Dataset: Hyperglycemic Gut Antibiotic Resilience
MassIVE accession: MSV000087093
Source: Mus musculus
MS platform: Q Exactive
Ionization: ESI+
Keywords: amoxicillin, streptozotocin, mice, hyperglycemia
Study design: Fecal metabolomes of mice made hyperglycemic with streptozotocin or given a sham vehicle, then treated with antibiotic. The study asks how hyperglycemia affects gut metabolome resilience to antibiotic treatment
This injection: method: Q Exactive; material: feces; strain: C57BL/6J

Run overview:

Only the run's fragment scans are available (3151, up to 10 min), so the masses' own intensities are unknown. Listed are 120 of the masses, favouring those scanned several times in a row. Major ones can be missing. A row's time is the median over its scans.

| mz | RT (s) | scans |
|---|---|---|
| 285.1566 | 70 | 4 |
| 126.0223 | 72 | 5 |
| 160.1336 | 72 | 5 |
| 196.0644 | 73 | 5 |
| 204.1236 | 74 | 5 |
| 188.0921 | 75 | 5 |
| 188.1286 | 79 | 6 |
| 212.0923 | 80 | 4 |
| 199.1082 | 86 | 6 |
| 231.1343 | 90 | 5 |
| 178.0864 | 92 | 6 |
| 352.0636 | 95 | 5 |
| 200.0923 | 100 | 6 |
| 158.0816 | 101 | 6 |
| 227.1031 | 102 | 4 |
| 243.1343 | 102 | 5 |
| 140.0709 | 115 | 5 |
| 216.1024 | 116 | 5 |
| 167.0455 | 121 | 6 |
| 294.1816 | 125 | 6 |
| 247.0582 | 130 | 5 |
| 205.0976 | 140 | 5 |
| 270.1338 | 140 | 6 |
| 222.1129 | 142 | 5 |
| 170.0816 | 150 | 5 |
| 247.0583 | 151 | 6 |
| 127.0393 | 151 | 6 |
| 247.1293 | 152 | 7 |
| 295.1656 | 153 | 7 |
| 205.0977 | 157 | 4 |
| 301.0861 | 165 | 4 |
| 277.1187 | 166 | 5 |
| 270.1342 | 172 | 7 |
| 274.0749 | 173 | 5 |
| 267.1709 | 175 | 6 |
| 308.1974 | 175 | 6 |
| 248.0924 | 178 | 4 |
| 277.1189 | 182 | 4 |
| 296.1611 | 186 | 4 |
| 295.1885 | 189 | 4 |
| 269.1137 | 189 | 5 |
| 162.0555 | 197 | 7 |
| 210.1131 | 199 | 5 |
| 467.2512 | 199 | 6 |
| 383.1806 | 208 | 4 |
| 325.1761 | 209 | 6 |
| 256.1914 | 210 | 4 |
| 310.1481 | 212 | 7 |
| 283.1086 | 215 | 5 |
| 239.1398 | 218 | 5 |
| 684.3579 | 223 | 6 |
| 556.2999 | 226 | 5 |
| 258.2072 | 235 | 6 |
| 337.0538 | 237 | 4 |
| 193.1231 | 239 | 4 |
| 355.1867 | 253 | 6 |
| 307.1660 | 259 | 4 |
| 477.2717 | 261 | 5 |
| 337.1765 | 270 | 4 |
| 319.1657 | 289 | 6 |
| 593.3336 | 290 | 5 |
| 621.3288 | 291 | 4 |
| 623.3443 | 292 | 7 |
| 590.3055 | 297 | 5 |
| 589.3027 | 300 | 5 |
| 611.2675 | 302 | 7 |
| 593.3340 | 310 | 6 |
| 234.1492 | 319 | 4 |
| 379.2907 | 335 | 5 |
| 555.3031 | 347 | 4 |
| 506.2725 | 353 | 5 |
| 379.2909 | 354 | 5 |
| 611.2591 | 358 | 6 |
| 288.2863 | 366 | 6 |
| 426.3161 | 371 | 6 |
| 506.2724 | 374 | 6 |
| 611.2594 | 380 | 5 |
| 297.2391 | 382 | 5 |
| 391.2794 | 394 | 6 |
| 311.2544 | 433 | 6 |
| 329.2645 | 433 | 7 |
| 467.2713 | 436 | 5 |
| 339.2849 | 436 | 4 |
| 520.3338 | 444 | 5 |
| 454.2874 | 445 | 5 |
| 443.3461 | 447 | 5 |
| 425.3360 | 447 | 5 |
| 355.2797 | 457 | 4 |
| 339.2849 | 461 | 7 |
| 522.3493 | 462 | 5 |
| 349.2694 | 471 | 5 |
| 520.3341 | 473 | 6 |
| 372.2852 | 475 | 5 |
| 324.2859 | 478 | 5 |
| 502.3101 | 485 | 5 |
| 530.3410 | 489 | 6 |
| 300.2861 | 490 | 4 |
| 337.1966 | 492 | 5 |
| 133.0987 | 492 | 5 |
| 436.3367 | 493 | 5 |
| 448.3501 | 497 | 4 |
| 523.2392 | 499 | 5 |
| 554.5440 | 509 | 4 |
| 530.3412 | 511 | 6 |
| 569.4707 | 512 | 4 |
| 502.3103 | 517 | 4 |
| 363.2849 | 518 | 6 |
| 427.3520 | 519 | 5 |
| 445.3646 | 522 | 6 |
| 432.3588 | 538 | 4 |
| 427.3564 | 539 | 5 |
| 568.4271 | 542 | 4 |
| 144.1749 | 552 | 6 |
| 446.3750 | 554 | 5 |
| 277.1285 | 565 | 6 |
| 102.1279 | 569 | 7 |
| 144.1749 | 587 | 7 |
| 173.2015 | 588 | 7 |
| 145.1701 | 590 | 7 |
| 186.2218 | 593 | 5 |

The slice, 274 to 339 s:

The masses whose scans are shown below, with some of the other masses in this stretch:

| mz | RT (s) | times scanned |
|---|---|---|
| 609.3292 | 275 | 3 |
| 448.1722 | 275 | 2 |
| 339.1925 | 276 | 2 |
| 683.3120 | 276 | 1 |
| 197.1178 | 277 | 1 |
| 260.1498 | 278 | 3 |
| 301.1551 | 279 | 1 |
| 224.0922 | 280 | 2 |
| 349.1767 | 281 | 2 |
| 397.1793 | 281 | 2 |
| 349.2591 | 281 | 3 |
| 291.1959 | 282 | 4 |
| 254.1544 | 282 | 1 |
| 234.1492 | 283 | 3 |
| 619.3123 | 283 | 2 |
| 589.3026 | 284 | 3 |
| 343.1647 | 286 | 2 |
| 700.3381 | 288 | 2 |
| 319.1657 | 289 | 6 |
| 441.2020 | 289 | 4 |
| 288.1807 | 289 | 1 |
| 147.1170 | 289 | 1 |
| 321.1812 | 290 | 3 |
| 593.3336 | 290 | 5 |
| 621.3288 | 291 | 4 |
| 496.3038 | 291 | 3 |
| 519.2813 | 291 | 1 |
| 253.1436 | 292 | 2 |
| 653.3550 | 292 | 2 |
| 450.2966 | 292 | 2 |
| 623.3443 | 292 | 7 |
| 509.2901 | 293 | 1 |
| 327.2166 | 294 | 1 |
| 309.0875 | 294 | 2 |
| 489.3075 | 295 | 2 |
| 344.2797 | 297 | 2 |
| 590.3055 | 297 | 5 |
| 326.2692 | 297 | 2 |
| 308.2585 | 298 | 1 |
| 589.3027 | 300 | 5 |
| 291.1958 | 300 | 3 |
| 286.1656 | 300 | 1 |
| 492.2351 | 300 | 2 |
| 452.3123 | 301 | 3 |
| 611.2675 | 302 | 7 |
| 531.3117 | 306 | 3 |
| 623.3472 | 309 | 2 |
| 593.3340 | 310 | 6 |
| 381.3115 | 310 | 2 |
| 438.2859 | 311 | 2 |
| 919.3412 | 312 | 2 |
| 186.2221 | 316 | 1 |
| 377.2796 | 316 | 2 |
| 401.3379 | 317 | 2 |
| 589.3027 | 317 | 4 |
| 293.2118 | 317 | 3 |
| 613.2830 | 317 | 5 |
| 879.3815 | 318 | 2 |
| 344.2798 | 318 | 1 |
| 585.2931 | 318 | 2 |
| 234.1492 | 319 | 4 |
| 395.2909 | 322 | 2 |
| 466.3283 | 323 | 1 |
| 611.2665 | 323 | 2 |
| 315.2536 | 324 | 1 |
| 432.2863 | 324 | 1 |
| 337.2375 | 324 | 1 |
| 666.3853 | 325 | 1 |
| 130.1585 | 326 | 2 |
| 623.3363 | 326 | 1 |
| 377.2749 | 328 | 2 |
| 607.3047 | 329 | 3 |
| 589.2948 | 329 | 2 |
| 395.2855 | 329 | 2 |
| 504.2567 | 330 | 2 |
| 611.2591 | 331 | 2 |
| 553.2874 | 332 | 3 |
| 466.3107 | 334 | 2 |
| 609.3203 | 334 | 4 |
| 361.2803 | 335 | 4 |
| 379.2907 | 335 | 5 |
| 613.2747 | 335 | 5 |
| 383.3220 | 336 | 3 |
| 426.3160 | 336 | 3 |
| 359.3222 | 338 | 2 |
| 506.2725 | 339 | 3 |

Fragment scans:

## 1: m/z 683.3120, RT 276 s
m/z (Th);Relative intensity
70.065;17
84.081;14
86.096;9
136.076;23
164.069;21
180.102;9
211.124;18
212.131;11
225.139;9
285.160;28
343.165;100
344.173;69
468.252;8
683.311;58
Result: Low-mass fragments fit 86.096 C5H12N+, 84.081 C5H10N+, 70.065 C4H8N+.

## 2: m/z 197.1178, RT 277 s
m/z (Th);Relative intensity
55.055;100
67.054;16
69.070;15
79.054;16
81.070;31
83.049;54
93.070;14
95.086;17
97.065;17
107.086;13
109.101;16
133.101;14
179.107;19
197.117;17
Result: The ion is C11H17O3+. Estimated probability 0.96.
Fragment ions:
  55.055 = C4H7+
  67.054 = C5H7+
  69.070 = C5H9+
  79.054 = C6H7+
  81.070 = C6H9+
  83.049 = C5H7O+
  93.070 = C7H9+
  95.086 = C7H11+
  97.065 = C6H9O+
  107.086 = C8H11+ (C3H6O3 lost)
  109.101 = C8H13+ (C3H4O3 lost)
  133.101 = C10H13+ (CH2O2 + H2O lost)
  179.107 = C11H15O2+ (H2O lost)
  197.117 = precursor

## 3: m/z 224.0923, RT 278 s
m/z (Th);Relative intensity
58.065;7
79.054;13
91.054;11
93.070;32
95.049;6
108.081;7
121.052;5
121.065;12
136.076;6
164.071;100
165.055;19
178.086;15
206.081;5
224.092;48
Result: The ion is C11H14NO4+. Estimated probability 1.00.
Fragment ions:
  58.065 = C3H8N+
  79.054 = C6H7+
  91.054 = C7H7+
  93.070 = C7H9+
  95.049 = C6H7O+
  108.081 = C7H10N+
  121.065 = C8H9O+
  136.076 = C8H10NO+ (C3H4O3 lost)
  164.071 = C9H10NO2+ (C2H4O2 lost)
  165.055 = C9H9O3+ (C2H5NO lost)
  178.086 = C10H12NO2+ (CH2O2 lost)
  206.081 = C11H12NO3+ (H2O lost)
  224.092 = precursor

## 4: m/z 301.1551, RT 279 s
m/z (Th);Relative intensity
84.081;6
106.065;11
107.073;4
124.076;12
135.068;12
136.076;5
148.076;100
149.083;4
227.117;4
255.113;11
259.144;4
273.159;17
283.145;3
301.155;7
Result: The ion is C17H21N2O3+. Estimated probability 1.00.
Fragment ions:
  84.081 = C5H10N+
  106.065 = C7H8N+
  124.076 = C7H10NO+
  135.068 = C8H9NO+•
  136.076 = C8H10NO+
  148.076 = C9H10NO+
  255.113 = C15H15N2O2+ (C2H6O lost)
  259.144 = C15H19N2O2+ (C2H2O lost)
  273.159 = C16H21N2O2+ (CO lost)
  301.155 = precursor

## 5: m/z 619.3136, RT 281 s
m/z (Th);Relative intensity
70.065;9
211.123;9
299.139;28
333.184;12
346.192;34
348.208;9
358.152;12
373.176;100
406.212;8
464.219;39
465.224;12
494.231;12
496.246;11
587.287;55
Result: Precursor loses CH4O to 587.287. Low-mass fragments fit 70.065 C4H8N+.

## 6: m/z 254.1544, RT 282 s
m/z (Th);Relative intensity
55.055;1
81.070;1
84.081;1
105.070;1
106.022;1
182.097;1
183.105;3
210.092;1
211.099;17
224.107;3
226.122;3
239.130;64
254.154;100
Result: C17H20NO+; most likely C17H19NO as [M+H]+. No structure assigned. Estimated probability 0.72.
Fragment ions:
  211.099 = C14H13NO+•
  224.107 = C15H14NO+ (C2H6 lost)
  226.122 = C15H16NO+ (C2H4 lost)
  239.130 = C16H17NO+•
  254.154 = precursor

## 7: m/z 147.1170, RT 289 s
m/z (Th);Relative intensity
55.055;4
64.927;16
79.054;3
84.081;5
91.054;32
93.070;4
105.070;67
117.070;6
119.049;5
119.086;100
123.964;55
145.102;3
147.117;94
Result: The ion is C11H15+. Estimated probability 1.00.
Fragment ions:
  55.055 = C4H7+ (C7H8 lost)
  91.054 = C7H7+ (C4H8 lost)
  93.070 = C7H9+ (C4H6 lost)
  105.070 = C8H9+ (C3H6 lost)
  117.070 = C9H9+ (C2H6 lost)
  119.086 = C9H11+ (C2H4 lost)
  147.117 = precursor

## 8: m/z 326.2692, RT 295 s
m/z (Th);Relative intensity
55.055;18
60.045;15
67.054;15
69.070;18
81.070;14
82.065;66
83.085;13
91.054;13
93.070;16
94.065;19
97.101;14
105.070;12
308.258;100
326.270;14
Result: Tentatively the lipid SPB 19:3;O3 (C19H35NO3, [M+H]+). Estimated probability 0.75.
Fragment ions:
  55.055 = C4H7+
  60.045 = C2H6NO+
  67.054 = C5H7+
  69.070 = C5H9+
  81.070 = C6H9+
  82.065 = C5H8N+
  83.085 = C6H11+
  91.054 = C7H7+
  93.070 = C7H9+
  94.065 = C6H8N+
  97.101 = C7H13+
  105.070 = C8H9+
  308.258 = C19H34NO2+ (H2O lost)
  326.270 = precursor

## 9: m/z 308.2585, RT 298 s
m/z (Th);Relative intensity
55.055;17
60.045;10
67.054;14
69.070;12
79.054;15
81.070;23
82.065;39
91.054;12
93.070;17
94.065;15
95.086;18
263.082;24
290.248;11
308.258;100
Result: Appears at about the same time as scan 8, and together they fit one molecule, C19H35NO3, as [M+H]+ there and [M+H-H2O]+ here. That would make the ion C19H34NO2+.
Fragment ions:
  55.055 = C4H7+
  60.045 = C2H6NO+
  67.054 = C5H7+
  69.070 = C5H9+
  79.054 = C6H7+
  81.070 = C6H9+
  82.065 = C5H8N+
  91.054 = C7H7+
  93.070 = C7H9+
  94.065 = C6H8N+
  95.086 = C7H11+
  290.248 = C19H32NO+ (H2O lost)
  308.258 = precursor

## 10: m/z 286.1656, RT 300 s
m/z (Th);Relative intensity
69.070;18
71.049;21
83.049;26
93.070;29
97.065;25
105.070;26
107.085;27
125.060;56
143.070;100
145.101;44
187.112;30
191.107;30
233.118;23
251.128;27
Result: The ion is C14H24NO5+. Estimated probability 1.00.
Fragment ions:
  69.070 = C5H9+
  71.049 = C4H7O+
  83.049 = C5H7O+
  93.070 = C7H9+
  97.065 = C6H9O+
  105.070 = C8H9+
  107.085 = C8H11+
  125.060 = C7H9O2+
  143.070 = C7H11O3+
  145.101 = C11H13+
  187.112 = C13H15O+
  191.107 = C12H15O2+
  233.118 = C14H17O3+ (2 H2O + NH3 lost)
  251.128 = C14H19O4+ (H2O + NH3 lost)

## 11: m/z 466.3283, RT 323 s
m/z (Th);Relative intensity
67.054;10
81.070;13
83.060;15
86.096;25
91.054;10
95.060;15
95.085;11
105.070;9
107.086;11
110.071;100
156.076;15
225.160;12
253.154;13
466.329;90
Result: Tentative formulas, best first: C25H44N3O5+ 0.76. The first would be C25H43N3O5 as [M+H]+. Under C25H44N3O5+: fragments: 253.154 C13H21N2O3+, 225.160 C12H21N2O2+, 156.076 C6H10N3O2+, 110.071 C5H8N3+, 107.086 C8H11+, 105.070 C8H9+, 95.085 C7H11+, 95.060 C5H7N2+, 91.054 C7H7+, 86.096 C5H12N+, 83.060 C4H7N2+, 81.070 C6H9+, 67.054 C5H7+.

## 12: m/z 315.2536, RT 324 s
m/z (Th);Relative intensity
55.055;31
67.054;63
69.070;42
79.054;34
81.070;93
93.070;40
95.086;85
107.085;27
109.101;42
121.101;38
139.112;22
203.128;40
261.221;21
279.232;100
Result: Tentatively the lipid FA 18:1;O2 (C18H34O4, [M+H]+). Estimated probability 0.55.
Fragment ions:
  55.055 = C4H7+
  67.054 = C5H7+
  69.070 = C5H9+
  79.054 = C6H7+
  81.070 = C6H9+
  93.070 = C7H9+
  95.086 = C7H11+
  107.085 = C8H11+
  109.101 = C8H13+
  121.101 = C9H13+
  139.112 = C9H15O+
  203.128 = C10H19O4+
  261.221 = C18H29O+ (3 H2O lost)
  279.232 = C18H31O2+ (2 H2O lost)

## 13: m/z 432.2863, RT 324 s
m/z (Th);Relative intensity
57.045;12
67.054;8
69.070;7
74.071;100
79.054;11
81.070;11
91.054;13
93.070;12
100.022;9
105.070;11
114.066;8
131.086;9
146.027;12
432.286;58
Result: Tentative formulas, best first: C24H38N3O4+ 0.16. Low-mass fragments fit 131.086 C10H11+, 105.070 C8H9+, 93.070 C7H9+, 91.054 C7H7+, 81.070 C6H9+, 79.054 C6H7+, 74.071 C2H8N3+, 69.070 C5H9+, 67.054 C5H7+, 57.045 C2H5N2+.

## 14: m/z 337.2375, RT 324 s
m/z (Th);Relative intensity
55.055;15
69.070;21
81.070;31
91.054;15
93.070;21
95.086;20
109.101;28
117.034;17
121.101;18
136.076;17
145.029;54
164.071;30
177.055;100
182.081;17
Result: Appears at about the same time as scan 12, and the two masses fit one molecule, C18H34O4, as [M+H]+ there and [M+Na]+ here. Without that clue: Low-mass fragments fit 121.101 C9H13+, 109.101 C8H13+, 95.086 C7H11+, 93.070 C7H9+, 91.054 C7H7+, 81.070 C6H9+, 69.070 C5H9+, 55.055 C4H7+.

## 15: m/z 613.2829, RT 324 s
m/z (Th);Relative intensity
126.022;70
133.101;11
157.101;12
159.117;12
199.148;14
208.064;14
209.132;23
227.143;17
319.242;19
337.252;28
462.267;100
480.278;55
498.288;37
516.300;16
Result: Tentatively 3-Sulfocholyltaurine, CC(CCC(=O)NCCS(=O)(=O)O)C1CCC2C3C(O)CC4CC(OS(=O)(=O)O)CCC4(C)C3CC(O)C12C or a related isomer (C26H45NO10S2, [M+NH4]+). Estimated probability 0.52. Class: Steroids and steroid derivatives.
Possible structures for C26H45NO10S2 [M+NH4]+ (probability):
  3-Sulfocholyltaurine, CC(CCC(=O)NCCS(=O)(=O)O)C1CCC2C3C(O)CC4CC(OS(=O)(=O)O)CCC4(C)C3CC(O)C12C: 26%
  CC(CCC(=O)NCCS(=O)(=O)O)C1CCC2C3C(OS(=O)(=O)O)CC4CC(O)CCC4(C)C3CC(O)C12C: 16%
  not listed: 58%
Fragment ions:
  126.022 = C2H8NO3S+
  133.101 = C10H13+
  157.101 = C12H13+
  159.117 = C12H15+
  199.148 = C15H19+
  208.064 = C7H14NO4S+
  227.143 = C16H19O+
  462.267 = C22H40NO9+
  480.278 = C22H42NO10+
  516.300 = C26H46NO7S+ (H3NO3S lost)

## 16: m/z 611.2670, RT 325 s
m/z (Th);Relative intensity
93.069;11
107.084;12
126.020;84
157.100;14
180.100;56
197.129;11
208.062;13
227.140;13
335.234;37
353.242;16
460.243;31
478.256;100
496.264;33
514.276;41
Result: C26H47N2O10S2+; most likely C26H43NO10S2 as [M+NH4]+. No structure assigned. Estimated probability 0.83.
Possible structures for C26H43NO10S2 [M+NH4]+ (probability):
  CC(CCC(=O)NCCS(=O)(=O)O)C1CCC2C3C(=O)CC4CC(OS(=O)(=O)O)CCC4(C)C3CC(O)C12C (in silico): 6%
  CC(CCC(=O)NCCS(=O)(=O)O)C1CCC2C3C(OS(=O)(=O)O)CC4CC(=O)CCC4(C)C3CC(O)C12C (in silico): 4%
  not listed: 90%
Fragment ions:
  107.084 = C8H11+
  197.129 = C10H17N2O2+
  208.062 = C13H8N2O+•
  227.140 = C11H19N2O3+
  335.234 = C19H31N2O3+
  353.242 = C19H33N2O4+

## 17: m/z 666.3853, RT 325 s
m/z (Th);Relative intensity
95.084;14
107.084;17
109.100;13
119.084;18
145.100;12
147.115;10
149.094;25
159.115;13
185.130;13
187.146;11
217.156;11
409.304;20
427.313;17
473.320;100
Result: Tentative composition C35H56NO11+. A better scan would help confirm this.

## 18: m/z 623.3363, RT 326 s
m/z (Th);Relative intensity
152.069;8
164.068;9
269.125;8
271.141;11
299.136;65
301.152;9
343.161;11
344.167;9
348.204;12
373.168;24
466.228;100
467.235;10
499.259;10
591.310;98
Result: Precursor loses CH4O to 591.310.

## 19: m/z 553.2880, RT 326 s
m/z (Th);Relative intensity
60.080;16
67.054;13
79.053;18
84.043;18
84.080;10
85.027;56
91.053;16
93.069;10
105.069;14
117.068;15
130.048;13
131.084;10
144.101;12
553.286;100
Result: Low-mass fragments fit 67.054 C5H7+, 60.080 C3H10N+.

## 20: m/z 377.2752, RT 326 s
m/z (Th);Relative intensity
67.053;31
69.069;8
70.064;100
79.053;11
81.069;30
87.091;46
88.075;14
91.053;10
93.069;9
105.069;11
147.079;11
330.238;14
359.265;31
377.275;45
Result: Tentative formulas, best first: C17H37N4O5+ 0.12. Precursor loses H2O to 359.265. Low-mass fragments fit 87.091 C4H11N2+, 70.064 C4H8N+, 69.069 C5H9+.

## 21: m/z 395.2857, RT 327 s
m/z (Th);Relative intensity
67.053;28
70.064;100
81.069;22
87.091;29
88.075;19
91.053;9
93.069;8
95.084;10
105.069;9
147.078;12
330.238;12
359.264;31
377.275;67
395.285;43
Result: Precursor loses H2O to 377.275, 2 H2O to 359.264. Low-mass fragments fit 70.064 C4H8N+.

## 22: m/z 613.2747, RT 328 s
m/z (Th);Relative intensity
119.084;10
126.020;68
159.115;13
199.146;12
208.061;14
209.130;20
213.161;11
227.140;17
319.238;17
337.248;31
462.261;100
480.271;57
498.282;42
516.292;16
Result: C26H47N2O10S2+; most likely C26H43NO10S2 as [M+NH4]+. No structure assigned. The selected precursor is its M+2 isotope peak. Estimated probability 0.71.

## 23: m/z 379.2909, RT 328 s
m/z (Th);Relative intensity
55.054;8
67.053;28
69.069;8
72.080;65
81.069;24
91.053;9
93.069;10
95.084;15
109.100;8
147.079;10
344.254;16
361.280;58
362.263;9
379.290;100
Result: Precursor loses NH3 to 362.263, H2O to 361.280, H2O + NH3 to 344.254. Low-mass fragments fit 72.080 C4H10N+, 69.069 C5H9+, 55.054 C4H7+.

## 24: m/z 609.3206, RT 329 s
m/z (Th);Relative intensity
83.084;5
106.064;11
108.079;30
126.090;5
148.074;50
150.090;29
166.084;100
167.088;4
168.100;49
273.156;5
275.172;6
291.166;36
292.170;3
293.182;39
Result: Tentative composition C33H43N4O7+. The selected precursor is its M+2 isotope peak. Estimated probability 0.70.

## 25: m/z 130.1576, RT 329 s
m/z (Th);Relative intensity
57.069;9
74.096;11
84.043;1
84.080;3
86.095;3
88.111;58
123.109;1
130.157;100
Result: Precursor loses C3H6 to 88.111, C4H8 to 74.096. Low-mass fragments fit 74.096 C4H12N+, 57.069 C4H9+.

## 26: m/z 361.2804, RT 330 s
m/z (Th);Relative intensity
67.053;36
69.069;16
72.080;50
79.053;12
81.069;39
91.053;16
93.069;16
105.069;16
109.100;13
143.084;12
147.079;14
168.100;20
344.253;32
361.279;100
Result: Precursor loses NH3 to 344.253. Low-mass fragments fit 72.080 C4H10N+, 69.069 C5H9+.

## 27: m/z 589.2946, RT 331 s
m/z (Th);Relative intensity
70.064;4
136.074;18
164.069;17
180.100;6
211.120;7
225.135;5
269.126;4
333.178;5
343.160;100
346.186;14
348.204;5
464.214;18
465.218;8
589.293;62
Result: Tentative composition C33H39N4O6+. The selected precursor is its M+2 isotope peak. Estimated probability 0.53.

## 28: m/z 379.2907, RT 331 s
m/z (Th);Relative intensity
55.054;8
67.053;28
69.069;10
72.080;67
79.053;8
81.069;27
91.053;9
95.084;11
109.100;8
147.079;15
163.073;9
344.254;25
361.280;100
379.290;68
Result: Precursor loses H2O to 361.280, H2O + NH3 to 344.254. Low-mass fragments fit 72.080 C4H10N+, 69.069 C5H9+, 55.054 C4H7+.

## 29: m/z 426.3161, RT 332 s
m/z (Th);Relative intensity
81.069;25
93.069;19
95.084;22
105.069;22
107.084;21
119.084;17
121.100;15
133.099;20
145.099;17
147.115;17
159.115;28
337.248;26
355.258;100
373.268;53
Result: Tentative composition C24H42NO5+. The selected precursor is its M+2 isotope peak.

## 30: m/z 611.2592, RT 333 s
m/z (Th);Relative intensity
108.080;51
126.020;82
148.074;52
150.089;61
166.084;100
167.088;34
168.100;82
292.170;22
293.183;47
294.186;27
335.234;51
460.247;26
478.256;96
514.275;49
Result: Unassigned.

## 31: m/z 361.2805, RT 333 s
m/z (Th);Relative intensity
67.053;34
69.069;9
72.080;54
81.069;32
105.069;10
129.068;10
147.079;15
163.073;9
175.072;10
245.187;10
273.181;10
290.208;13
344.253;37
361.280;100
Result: Tentative formulas, best first: C17H37N4O4+ 0.21. Precursor loses NH3 to 344.253. Low-mass fragments fit 72.080 C4H10N+, 69.069 C5H9+.

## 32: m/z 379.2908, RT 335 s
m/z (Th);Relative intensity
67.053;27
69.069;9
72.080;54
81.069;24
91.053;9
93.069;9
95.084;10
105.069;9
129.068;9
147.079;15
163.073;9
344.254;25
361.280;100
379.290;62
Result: Precursor loses H2O to 361.280, H2O + NH3 to 344.254. Low-mass fragments fit 72.080 C4H10N+, 69.069 C5H9+.

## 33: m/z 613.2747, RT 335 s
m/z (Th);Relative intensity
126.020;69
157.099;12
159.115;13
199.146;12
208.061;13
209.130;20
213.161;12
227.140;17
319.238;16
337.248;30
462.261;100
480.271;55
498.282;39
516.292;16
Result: Tentative composition C26H47N2O10S2+. The selected precursor is its M+2 isotope peak. Estimated probability 0.66.

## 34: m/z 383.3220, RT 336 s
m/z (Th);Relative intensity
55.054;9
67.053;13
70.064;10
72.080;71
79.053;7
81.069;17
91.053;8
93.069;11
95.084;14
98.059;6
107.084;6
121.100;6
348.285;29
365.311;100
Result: Precursor loses H2O to 365.311, H2O + NH3 to 348.285. Low-mass fragments fit 72.080 C4H10N+, 70.064 C4H8N+, 55.054 C4H7+.

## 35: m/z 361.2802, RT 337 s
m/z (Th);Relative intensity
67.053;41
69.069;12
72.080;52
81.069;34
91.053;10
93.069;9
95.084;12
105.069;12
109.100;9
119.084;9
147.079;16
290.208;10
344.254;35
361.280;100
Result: Tentative formulas, best first: C17H37N4O4+ 0.17. Precursor loses NH3 to 344.254. Low-mass fragments fit 72.080 C4H10N+, 69.069 C5H9+.

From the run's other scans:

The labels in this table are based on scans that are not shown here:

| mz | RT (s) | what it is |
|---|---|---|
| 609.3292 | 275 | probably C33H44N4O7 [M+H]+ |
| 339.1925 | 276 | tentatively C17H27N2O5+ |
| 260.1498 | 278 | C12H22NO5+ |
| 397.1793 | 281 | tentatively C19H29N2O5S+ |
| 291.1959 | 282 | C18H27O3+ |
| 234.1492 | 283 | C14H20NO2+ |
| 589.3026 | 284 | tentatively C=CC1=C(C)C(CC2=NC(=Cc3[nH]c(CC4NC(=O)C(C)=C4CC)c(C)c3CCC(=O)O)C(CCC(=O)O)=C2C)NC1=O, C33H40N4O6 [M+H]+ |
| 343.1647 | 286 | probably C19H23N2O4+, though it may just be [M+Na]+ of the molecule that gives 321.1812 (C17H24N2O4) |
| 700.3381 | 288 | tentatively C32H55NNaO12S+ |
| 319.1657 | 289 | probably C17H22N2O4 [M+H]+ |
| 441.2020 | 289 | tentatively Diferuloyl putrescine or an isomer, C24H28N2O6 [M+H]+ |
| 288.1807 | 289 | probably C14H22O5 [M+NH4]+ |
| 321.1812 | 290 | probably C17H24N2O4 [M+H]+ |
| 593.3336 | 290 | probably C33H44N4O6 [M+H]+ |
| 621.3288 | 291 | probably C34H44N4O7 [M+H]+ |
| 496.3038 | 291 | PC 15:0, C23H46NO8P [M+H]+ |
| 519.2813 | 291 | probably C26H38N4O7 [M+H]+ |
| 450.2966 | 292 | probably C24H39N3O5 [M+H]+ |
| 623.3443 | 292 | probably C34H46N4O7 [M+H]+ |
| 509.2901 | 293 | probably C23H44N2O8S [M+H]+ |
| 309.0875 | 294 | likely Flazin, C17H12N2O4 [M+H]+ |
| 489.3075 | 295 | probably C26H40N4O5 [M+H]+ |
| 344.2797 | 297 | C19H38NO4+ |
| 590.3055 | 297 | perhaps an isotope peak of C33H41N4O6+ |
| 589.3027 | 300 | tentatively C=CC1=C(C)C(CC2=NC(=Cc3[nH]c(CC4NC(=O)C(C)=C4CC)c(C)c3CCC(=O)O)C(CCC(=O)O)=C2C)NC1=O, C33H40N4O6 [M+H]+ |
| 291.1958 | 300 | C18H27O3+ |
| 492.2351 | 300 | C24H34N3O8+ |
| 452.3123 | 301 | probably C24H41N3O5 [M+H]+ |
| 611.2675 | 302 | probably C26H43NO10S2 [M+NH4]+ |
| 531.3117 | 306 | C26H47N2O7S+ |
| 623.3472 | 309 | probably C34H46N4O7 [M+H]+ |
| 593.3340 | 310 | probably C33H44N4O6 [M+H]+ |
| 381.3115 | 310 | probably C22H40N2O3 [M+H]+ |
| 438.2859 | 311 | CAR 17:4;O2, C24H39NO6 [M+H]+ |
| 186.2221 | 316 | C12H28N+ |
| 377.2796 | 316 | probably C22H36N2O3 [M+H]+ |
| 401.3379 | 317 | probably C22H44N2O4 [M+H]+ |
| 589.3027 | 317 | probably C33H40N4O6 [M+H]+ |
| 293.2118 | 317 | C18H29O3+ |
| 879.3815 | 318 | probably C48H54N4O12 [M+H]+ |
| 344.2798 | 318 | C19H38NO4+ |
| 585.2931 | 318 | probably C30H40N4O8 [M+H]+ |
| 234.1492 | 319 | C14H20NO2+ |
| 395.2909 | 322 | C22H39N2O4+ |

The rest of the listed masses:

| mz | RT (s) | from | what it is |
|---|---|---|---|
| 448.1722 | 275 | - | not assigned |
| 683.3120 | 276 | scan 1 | not assigned |
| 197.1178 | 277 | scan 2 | C11H17O3+ |
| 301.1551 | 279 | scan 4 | C17H21N2O3+ |
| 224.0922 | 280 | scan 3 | C11H14NO4+ |
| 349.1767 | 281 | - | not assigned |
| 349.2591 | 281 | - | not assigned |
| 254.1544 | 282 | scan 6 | probably C17H19NO [M+H]+ |
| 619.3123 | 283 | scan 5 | not assigned |
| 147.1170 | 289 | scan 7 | C11H15+ |
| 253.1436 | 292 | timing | probably [M+H-H2O]+ of the molecule that gives 288.1807 (C14H22O5) |
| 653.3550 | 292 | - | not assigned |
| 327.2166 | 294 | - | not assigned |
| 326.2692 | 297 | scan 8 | tentatively SPB 19:3;O3, C19H35NO3 [M+H]+ |
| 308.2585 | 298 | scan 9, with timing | probably [M+H-H2O]+ of the molecule that gives 326.2692 (tentatively SPB 19:3;O3) |
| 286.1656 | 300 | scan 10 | C14H24NO5+ |
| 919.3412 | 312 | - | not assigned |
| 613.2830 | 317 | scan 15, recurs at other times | tentatively 3-Sulfocholyltaurine or an isomer, C26H45NO10S2 [M+NH4]+ (perhaps background, or a peak's tail) |
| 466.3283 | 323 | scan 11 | not assigned |
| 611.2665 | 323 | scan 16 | probably C26H43NO10S2 [M+NH4]+ |
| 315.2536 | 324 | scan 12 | tentatively FA 18:1;O2, C18H34O4 [M+H]+ |
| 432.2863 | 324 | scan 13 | not assigned |
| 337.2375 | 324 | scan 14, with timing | probably [M+Na]+ of the molecule that gives 315.2536 (tentatively FA 18:1;O2) |
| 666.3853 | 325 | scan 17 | tentatively C35H56NO11+ |
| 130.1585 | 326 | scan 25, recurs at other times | not assigned (perhaps background, or a peak's tail) |
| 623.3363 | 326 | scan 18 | not assigned |
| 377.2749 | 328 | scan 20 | not assigned |
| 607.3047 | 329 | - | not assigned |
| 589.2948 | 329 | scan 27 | perhaps an isotope peak of C33H39N4O6+ |
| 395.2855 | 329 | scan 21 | not assigned |
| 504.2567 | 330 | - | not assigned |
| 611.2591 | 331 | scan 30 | not assigned |
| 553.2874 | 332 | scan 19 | not assigned |
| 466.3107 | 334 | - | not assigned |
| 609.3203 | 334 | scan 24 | perhaps an isotope peak of C33H43N4O7+ |
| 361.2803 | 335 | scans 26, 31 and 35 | not assigned |
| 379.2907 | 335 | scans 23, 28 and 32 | not assigned |
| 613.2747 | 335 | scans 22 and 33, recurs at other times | perhaps an isotope peak of C26H47N2O10S2+ (perhaps background, or a peak's tail) |
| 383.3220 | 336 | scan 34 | not assigned |
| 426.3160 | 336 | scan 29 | perhaps an isotope peak of C24H42NO5+ |
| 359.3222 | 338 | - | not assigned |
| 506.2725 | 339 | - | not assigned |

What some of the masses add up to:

- At 289 s, 2 masses probably come from one molecule, C14H22O5: 288.1807 [M+NH4]+ and 253.1436 [M+H-H2O]+.
- At 297 s, 2 masses probably come from one molecule, tentatively SPB 19:3;O3 (C19H35NO3): 326.2692 [M+H]+ and 308.2585 [M+H-H2O]+.
- At 324 s, 2 masses probably come from one molecule, tentatively FA 18:1;O2 (C18H34O4): 315.2536 [M+H]+ and 337.2375 [M+Na]+.